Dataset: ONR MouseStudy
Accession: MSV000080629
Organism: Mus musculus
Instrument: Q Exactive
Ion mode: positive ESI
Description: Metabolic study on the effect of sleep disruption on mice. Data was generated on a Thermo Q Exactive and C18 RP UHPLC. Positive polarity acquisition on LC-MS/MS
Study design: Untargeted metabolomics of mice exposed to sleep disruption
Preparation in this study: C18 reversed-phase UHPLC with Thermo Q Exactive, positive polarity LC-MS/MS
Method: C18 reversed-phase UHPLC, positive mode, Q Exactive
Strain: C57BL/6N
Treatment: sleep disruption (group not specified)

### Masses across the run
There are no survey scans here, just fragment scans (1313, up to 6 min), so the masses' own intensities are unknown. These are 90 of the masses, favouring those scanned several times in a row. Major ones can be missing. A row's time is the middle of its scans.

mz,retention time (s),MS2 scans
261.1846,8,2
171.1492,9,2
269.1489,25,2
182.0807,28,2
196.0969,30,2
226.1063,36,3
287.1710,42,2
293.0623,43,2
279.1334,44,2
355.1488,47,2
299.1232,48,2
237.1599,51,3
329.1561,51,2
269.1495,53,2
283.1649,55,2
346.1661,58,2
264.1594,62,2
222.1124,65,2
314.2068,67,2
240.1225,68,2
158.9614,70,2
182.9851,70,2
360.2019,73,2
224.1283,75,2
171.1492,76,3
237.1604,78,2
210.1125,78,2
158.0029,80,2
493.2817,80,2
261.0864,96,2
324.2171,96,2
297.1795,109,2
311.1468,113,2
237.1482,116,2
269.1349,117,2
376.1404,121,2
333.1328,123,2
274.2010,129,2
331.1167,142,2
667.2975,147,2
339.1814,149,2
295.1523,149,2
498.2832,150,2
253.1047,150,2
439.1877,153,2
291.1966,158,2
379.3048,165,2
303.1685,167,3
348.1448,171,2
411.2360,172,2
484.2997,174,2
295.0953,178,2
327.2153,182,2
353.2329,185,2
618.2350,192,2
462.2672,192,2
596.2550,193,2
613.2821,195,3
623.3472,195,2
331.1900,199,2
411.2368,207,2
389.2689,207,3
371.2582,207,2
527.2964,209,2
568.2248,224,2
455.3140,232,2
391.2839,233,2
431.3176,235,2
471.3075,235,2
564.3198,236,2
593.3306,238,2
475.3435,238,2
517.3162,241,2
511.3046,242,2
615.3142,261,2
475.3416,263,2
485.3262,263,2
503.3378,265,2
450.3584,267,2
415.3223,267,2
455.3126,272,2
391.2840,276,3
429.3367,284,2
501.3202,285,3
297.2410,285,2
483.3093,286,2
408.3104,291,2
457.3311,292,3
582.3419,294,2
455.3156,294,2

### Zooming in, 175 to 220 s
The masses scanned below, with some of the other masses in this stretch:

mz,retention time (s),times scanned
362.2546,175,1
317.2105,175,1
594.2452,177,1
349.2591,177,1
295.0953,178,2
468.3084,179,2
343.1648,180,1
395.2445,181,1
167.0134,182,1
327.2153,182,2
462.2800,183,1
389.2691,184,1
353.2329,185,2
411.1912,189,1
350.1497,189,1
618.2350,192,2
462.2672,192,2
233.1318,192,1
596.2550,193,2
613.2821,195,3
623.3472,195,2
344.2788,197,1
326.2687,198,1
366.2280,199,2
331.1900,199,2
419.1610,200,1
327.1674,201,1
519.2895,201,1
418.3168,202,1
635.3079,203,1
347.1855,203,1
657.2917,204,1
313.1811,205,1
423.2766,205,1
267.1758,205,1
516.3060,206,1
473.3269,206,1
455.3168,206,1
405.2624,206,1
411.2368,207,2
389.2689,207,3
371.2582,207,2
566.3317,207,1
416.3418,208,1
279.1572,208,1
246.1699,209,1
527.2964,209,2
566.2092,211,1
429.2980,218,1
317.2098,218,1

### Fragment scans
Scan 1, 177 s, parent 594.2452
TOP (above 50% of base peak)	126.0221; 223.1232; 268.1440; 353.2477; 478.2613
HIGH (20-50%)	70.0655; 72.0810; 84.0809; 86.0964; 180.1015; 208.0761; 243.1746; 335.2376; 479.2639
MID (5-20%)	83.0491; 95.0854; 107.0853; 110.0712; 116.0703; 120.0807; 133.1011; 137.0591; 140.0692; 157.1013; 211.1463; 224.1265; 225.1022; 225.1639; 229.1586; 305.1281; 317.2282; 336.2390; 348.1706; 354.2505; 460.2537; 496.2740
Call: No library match. No confident formula. Fragments with one fitting formula: 110.0712 C5H8N3+, 86.0964 C5H12N+, 84.0809 C5H10N+, 72.0810 C4H10N+, 70.0655 C4H8N+.

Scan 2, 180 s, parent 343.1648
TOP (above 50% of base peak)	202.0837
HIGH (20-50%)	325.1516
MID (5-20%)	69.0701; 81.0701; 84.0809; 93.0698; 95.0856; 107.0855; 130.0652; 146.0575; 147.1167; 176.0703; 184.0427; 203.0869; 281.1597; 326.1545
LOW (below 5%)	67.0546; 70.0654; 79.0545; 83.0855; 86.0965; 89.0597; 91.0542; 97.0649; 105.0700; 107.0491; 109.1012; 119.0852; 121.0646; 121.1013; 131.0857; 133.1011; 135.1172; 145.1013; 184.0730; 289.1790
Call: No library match. No confident formula. Fragments with one fitting formula: 130.0652 C9H8N+, 95.0856 C7H11+, 93.0698 C7H9+, 84.0809 C5H10N+, 81.0701 C6H9+.

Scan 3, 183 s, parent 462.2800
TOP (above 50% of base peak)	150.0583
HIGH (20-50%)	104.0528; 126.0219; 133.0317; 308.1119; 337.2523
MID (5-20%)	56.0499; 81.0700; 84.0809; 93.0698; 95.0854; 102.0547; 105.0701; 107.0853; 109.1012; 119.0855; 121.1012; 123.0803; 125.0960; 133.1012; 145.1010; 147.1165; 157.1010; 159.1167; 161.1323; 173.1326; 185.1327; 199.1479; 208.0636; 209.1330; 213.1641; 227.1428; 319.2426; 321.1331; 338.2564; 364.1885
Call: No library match. Ranked ion formulas (unconfirmed): C23H45NO4PS+ 0.09. Fragments with one fitting formula: 159.1167 C12H15+, 109.1012 C8H13+, 107.0853 C8H11+, 95.0854 C7H11+, 81.0700 C6H9+.

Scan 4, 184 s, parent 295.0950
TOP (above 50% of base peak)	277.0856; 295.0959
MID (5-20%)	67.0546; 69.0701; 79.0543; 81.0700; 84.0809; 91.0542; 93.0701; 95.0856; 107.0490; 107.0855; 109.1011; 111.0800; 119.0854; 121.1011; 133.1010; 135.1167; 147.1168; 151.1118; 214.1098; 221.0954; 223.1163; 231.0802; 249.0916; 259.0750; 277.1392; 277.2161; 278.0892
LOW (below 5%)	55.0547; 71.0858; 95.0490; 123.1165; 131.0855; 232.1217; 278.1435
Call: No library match. Ranked ion formulas (unconfirmed): C10H19N2O6S+ 0.17; C13H16ClN4O2+ 0.17. Losses from the precursor: H2O to 277.0856, 2 H2O to 259.0750, CH2O2 + H2O to 231.0802, C2H2O3 to 221.0954. Fragments with one fitting formula: 107.0855 C8H11+, 95.0856 C7H11+, 93.0701 C7H9+, 81.0700 C6H9+, 67.0546 C5H7+.

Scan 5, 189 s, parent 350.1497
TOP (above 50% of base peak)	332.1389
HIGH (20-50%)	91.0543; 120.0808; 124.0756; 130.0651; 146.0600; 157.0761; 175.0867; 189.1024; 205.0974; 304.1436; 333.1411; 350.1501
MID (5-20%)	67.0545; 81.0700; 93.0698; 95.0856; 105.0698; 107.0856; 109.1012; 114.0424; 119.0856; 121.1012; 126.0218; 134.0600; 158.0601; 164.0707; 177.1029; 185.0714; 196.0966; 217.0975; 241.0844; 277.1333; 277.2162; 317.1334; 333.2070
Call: Ion C20H20N3O3+, likely [M+H]+ of C20H19N3O3; structure open. Confidence 0.95.
Possible structures for C20H19N3O3 [M+H]+ (probability):
  O=C1NC(Cc2ccccc2)C(=O)N2C1CC1(O)c3ccccc3NC21, p=50%
  O=C1NC(Cc2cn(O)c3ccccc23)C(=O)NC1Cc1ccccc1, p=6%
  none of these, p=44%

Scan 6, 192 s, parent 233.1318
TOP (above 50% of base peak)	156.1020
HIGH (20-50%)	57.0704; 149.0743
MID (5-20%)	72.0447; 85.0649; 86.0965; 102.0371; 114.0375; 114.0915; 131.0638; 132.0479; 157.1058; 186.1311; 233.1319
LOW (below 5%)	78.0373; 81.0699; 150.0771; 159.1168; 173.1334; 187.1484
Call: Fragment formulas: 156.1020 C8H14NO2+, 149.0743 C5H13N2OS+, 57.0704 C4H9+. Ion C10H21N2O2S+, likely [M+H]+ of C10H20N2O2S; structure open. Confidence 0.98. Class: Carboxylic acids and derivatives.
Possible structures for C10H20N2O2S [M+H]+ (probability):
  CCC(C)C(=O)NCCC(=O)NCCS (in silico), p=15%
  none of these, p=85%

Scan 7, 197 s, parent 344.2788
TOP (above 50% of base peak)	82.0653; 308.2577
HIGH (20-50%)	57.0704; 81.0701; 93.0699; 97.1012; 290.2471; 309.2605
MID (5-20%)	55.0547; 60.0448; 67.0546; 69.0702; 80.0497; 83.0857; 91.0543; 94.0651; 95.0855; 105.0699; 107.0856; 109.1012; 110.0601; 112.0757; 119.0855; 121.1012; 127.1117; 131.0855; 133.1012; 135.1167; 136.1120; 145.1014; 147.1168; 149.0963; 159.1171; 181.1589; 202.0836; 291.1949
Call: The ion is C19H38NO4+. Confidence 0.99.

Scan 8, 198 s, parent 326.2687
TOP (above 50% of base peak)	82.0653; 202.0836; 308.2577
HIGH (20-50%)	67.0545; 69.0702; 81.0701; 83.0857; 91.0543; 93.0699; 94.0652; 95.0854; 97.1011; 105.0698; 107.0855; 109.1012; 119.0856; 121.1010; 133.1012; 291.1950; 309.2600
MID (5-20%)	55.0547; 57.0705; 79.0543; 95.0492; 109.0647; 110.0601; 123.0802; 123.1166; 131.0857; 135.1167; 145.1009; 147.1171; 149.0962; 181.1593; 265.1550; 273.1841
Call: The ion is C19H36NO3+. Confidence 1.00.

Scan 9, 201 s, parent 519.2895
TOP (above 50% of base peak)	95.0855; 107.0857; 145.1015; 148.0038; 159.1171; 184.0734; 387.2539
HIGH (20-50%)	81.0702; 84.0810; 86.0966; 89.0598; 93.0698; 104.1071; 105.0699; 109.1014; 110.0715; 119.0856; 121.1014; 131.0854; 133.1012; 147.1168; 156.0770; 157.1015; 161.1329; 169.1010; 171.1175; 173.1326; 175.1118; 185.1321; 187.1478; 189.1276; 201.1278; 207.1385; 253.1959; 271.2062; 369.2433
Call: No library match. No confident formula. Fragments with one fitting formula: 159.1171 C12H15+, 145.1015 C11H13+, 119.0856 C9H11+, 107.0857 C8H11+, 95.0855 C7H11+.

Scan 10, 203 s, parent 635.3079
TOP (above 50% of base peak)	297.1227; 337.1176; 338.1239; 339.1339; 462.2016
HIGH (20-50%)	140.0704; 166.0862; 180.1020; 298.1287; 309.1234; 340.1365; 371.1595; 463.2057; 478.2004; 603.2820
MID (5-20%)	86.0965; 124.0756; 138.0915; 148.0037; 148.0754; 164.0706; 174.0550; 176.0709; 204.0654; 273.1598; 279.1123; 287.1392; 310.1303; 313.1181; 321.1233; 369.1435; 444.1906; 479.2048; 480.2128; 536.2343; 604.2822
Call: Ion C34H43N4O8+, likely [M+H]+ of C34H42N4O8; structure open. Confidence 0.91.
Possible structures for C34H42N4O8 [M+H]+ (probability):
  CCC1=C(C)C(Cc2[nH]c(C3c4[nH]c(CC5NC(=O)C(C)=C5CCO)c(C)c4C(=O)C3C(=O)OC)c(CCC(=O)O)c2C)NC1=O (in silico), p=12%
  none of these, p=88%

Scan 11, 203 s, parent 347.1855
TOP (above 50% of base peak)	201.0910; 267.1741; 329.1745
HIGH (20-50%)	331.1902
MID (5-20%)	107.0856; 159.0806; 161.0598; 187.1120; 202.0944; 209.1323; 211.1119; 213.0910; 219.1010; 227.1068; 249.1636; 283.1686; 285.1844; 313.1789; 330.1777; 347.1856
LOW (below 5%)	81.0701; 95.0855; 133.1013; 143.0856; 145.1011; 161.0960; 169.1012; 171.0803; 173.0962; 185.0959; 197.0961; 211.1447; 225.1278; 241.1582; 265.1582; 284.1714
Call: Assigned product ions: 329.1745 C20H25O4+, 285.1844 C19H25O2+, 267.1741 C19H23O+, 201.0910 C13H13O2+. The ion is C20H27O5+. Confidence 1.00.

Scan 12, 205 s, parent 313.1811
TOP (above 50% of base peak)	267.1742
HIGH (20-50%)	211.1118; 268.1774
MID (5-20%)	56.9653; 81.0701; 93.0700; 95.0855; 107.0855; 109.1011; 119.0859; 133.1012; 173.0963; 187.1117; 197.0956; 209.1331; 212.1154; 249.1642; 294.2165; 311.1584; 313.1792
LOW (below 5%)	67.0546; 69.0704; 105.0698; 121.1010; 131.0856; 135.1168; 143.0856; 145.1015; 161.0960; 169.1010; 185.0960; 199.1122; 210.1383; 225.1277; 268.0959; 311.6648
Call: The ion is C20H25O3+. Confidence 1.00.

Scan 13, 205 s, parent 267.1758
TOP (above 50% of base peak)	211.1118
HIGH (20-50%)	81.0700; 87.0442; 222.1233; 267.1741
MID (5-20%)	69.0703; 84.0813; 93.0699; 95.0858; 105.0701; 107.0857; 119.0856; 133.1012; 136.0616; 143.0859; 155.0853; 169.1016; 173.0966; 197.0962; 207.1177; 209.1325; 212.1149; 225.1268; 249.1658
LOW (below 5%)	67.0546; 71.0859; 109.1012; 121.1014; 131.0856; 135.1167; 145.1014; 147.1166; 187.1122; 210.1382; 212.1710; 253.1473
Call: The ion is C19H23O+. Confidence 0.99.

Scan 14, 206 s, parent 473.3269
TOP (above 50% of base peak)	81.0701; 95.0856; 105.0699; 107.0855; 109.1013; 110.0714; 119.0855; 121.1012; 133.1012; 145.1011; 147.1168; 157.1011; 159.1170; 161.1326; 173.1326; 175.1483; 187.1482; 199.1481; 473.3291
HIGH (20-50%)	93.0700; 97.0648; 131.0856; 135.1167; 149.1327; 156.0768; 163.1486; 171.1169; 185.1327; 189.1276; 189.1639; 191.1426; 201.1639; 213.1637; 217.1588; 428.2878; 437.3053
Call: The ion is C29H45O5+. Confidence 1.00.

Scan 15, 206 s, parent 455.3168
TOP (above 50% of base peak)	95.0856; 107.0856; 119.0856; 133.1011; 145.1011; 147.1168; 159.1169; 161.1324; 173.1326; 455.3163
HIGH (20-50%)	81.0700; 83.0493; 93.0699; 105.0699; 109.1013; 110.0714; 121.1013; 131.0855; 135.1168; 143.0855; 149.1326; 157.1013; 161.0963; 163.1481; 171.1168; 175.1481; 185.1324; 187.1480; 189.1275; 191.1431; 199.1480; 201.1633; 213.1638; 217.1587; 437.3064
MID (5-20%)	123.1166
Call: Fragments: 173.1326 C13H17+, 161.1324 C12H17+, 159.1169 C12H15+, 95.0856 C7H11+. The ion is C29H43O4+. Confidence 0.99.

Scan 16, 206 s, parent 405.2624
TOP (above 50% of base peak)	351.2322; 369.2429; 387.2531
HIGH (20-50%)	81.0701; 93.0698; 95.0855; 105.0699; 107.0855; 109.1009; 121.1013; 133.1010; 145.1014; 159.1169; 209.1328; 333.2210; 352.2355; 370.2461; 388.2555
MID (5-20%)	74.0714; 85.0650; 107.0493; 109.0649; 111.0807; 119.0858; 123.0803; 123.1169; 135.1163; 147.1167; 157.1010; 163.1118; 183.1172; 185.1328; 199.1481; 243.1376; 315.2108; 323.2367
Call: Fragment formulas: 369.2429 C24H33O3+, 351.2322 C24H31O2+. The ion is C24H37O5+. Confidence 1.00. Class: Steroids and steroid derivatives.

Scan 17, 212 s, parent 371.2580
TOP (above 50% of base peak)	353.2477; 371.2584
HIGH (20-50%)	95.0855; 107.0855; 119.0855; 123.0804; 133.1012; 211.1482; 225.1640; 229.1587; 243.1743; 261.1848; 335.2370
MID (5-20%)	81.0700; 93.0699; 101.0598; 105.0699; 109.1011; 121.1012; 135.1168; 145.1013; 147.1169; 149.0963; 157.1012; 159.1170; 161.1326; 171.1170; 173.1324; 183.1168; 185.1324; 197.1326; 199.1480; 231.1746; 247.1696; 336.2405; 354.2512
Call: The ion is C24H35O3+. Confidence 1.00. Class: Steroids and steroid derivatives. Possibly formed in the source.

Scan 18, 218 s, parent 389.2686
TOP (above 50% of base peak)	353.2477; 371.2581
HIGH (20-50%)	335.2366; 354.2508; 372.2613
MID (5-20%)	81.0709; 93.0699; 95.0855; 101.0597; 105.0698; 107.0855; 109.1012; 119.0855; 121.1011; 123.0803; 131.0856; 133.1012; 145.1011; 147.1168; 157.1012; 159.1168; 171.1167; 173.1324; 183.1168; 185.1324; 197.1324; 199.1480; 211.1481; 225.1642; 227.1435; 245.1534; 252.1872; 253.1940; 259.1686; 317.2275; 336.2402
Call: Fragment formulas: 371.2581 C24H35O3+, 353.2477 C24H33O2+, 335.2366 C24H31O+, 159.1168 C12H15+, 145.1011 C11H13+, 107.0855 C8H11+. The ion is C24H37O4+. Confidence 1.00.
Possible structures (probability):
  3beta-Hydroxy-11-oxo-5beta-chol-8-en-24-oic Acid, CC(CCC(=O)O)C1CCC2C3=C(C(=O)CC21C)C1(C)CCC(O)CC1CC3 as [M+H]+, p=4%
  3,12-Diketocholanic acid, CC(CCC(=O)O)C1CCC2C3CCC4CC(=O)CCC4(C)C3CC(=O)C12C as [M+H]+, p=4%
  3beta,7alpha,12alpha-Trihydroxychol-5-en-24-oic Acid, CC(CCC(=O)O)C1CCC2C3C(O)C=C4CC(O)CCC4(C)C3CC(O)C12C as [M+H-H2O]+, p=3%
  none of these, p=89%

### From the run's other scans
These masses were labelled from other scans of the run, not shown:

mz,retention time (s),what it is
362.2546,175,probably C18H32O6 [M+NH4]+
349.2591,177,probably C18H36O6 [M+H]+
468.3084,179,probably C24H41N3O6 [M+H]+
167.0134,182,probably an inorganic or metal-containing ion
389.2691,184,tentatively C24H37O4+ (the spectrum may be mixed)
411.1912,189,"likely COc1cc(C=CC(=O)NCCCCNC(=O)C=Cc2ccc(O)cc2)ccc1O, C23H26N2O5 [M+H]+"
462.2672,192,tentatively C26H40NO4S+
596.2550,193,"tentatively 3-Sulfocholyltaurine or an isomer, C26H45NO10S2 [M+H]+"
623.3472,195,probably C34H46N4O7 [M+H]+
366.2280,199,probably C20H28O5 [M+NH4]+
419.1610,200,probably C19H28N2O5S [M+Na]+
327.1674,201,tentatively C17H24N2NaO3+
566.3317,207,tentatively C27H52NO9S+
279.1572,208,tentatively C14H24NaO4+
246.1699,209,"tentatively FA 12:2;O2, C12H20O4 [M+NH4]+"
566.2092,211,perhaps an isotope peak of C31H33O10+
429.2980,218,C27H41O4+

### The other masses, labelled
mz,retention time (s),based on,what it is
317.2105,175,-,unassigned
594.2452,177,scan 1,unassigned
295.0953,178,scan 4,unassigned
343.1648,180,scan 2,unassigned
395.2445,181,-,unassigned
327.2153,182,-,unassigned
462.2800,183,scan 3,unassigned
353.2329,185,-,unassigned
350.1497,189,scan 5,probably C20H19N3O3 [M+H]+
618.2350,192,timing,probably [M+Na]+ of the molecule that gives 596.2550 (tentatively 3-Sulfocholyltaurine or an isomer)
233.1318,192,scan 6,probably C10H20N2O2S [M+H]+
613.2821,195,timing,probably [M+NH4]+ of the molecule that gives 596.2550 (tentatively 3-Sulfocholyltaurine or an isomer)
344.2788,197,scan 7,C19H38NO4+
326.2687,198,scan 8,C19H36NO3+
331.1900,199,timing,probably [M+H-H2O]+ of the molecule that gives 366.2280 (C20H28O5)
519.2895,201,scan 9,unassigned
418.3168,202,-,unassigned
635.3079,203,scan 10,probably C34H42N4O8 [M+H]+
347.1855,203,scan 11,C20H27O5+
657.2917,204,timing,probably [M+Na]+ of the molecule that gives 635.3079 (C34H42N4O8)
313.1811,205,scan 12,C20H25O3+
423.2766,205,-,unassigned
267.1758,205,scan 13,C19H23O+
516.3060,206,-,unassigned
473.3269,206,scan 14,C29H45O5+
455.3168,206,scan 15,C29H43O4+
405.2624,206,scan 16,C24H37O5+
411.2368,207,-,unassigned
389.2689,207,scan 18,C24H37O4+
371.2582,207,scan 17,C24H35O3+
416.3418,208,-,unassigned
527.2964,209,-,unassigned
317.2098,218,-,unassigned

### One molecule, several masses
- At 193 s, 3 masses probably come from one molecule, tentatively 3-Sulfocholyltaurine or an isomer (C26H45NO10S2): 596.2550 [M+H]+, 618.2350 [M+Na]+ and 613.2821 [M+NH4]+.
- At 199 s, 2 masses probably come from one molecule, C20H28O5: 366.2280 [M+NH4]+ and 331.1900 [M+H-H2O]+.
- At 203 s, 2 masses probably come from one molecule, C34H42N4O8: 635.3079 [M+H]+ and 657.2917 [M+Na]+.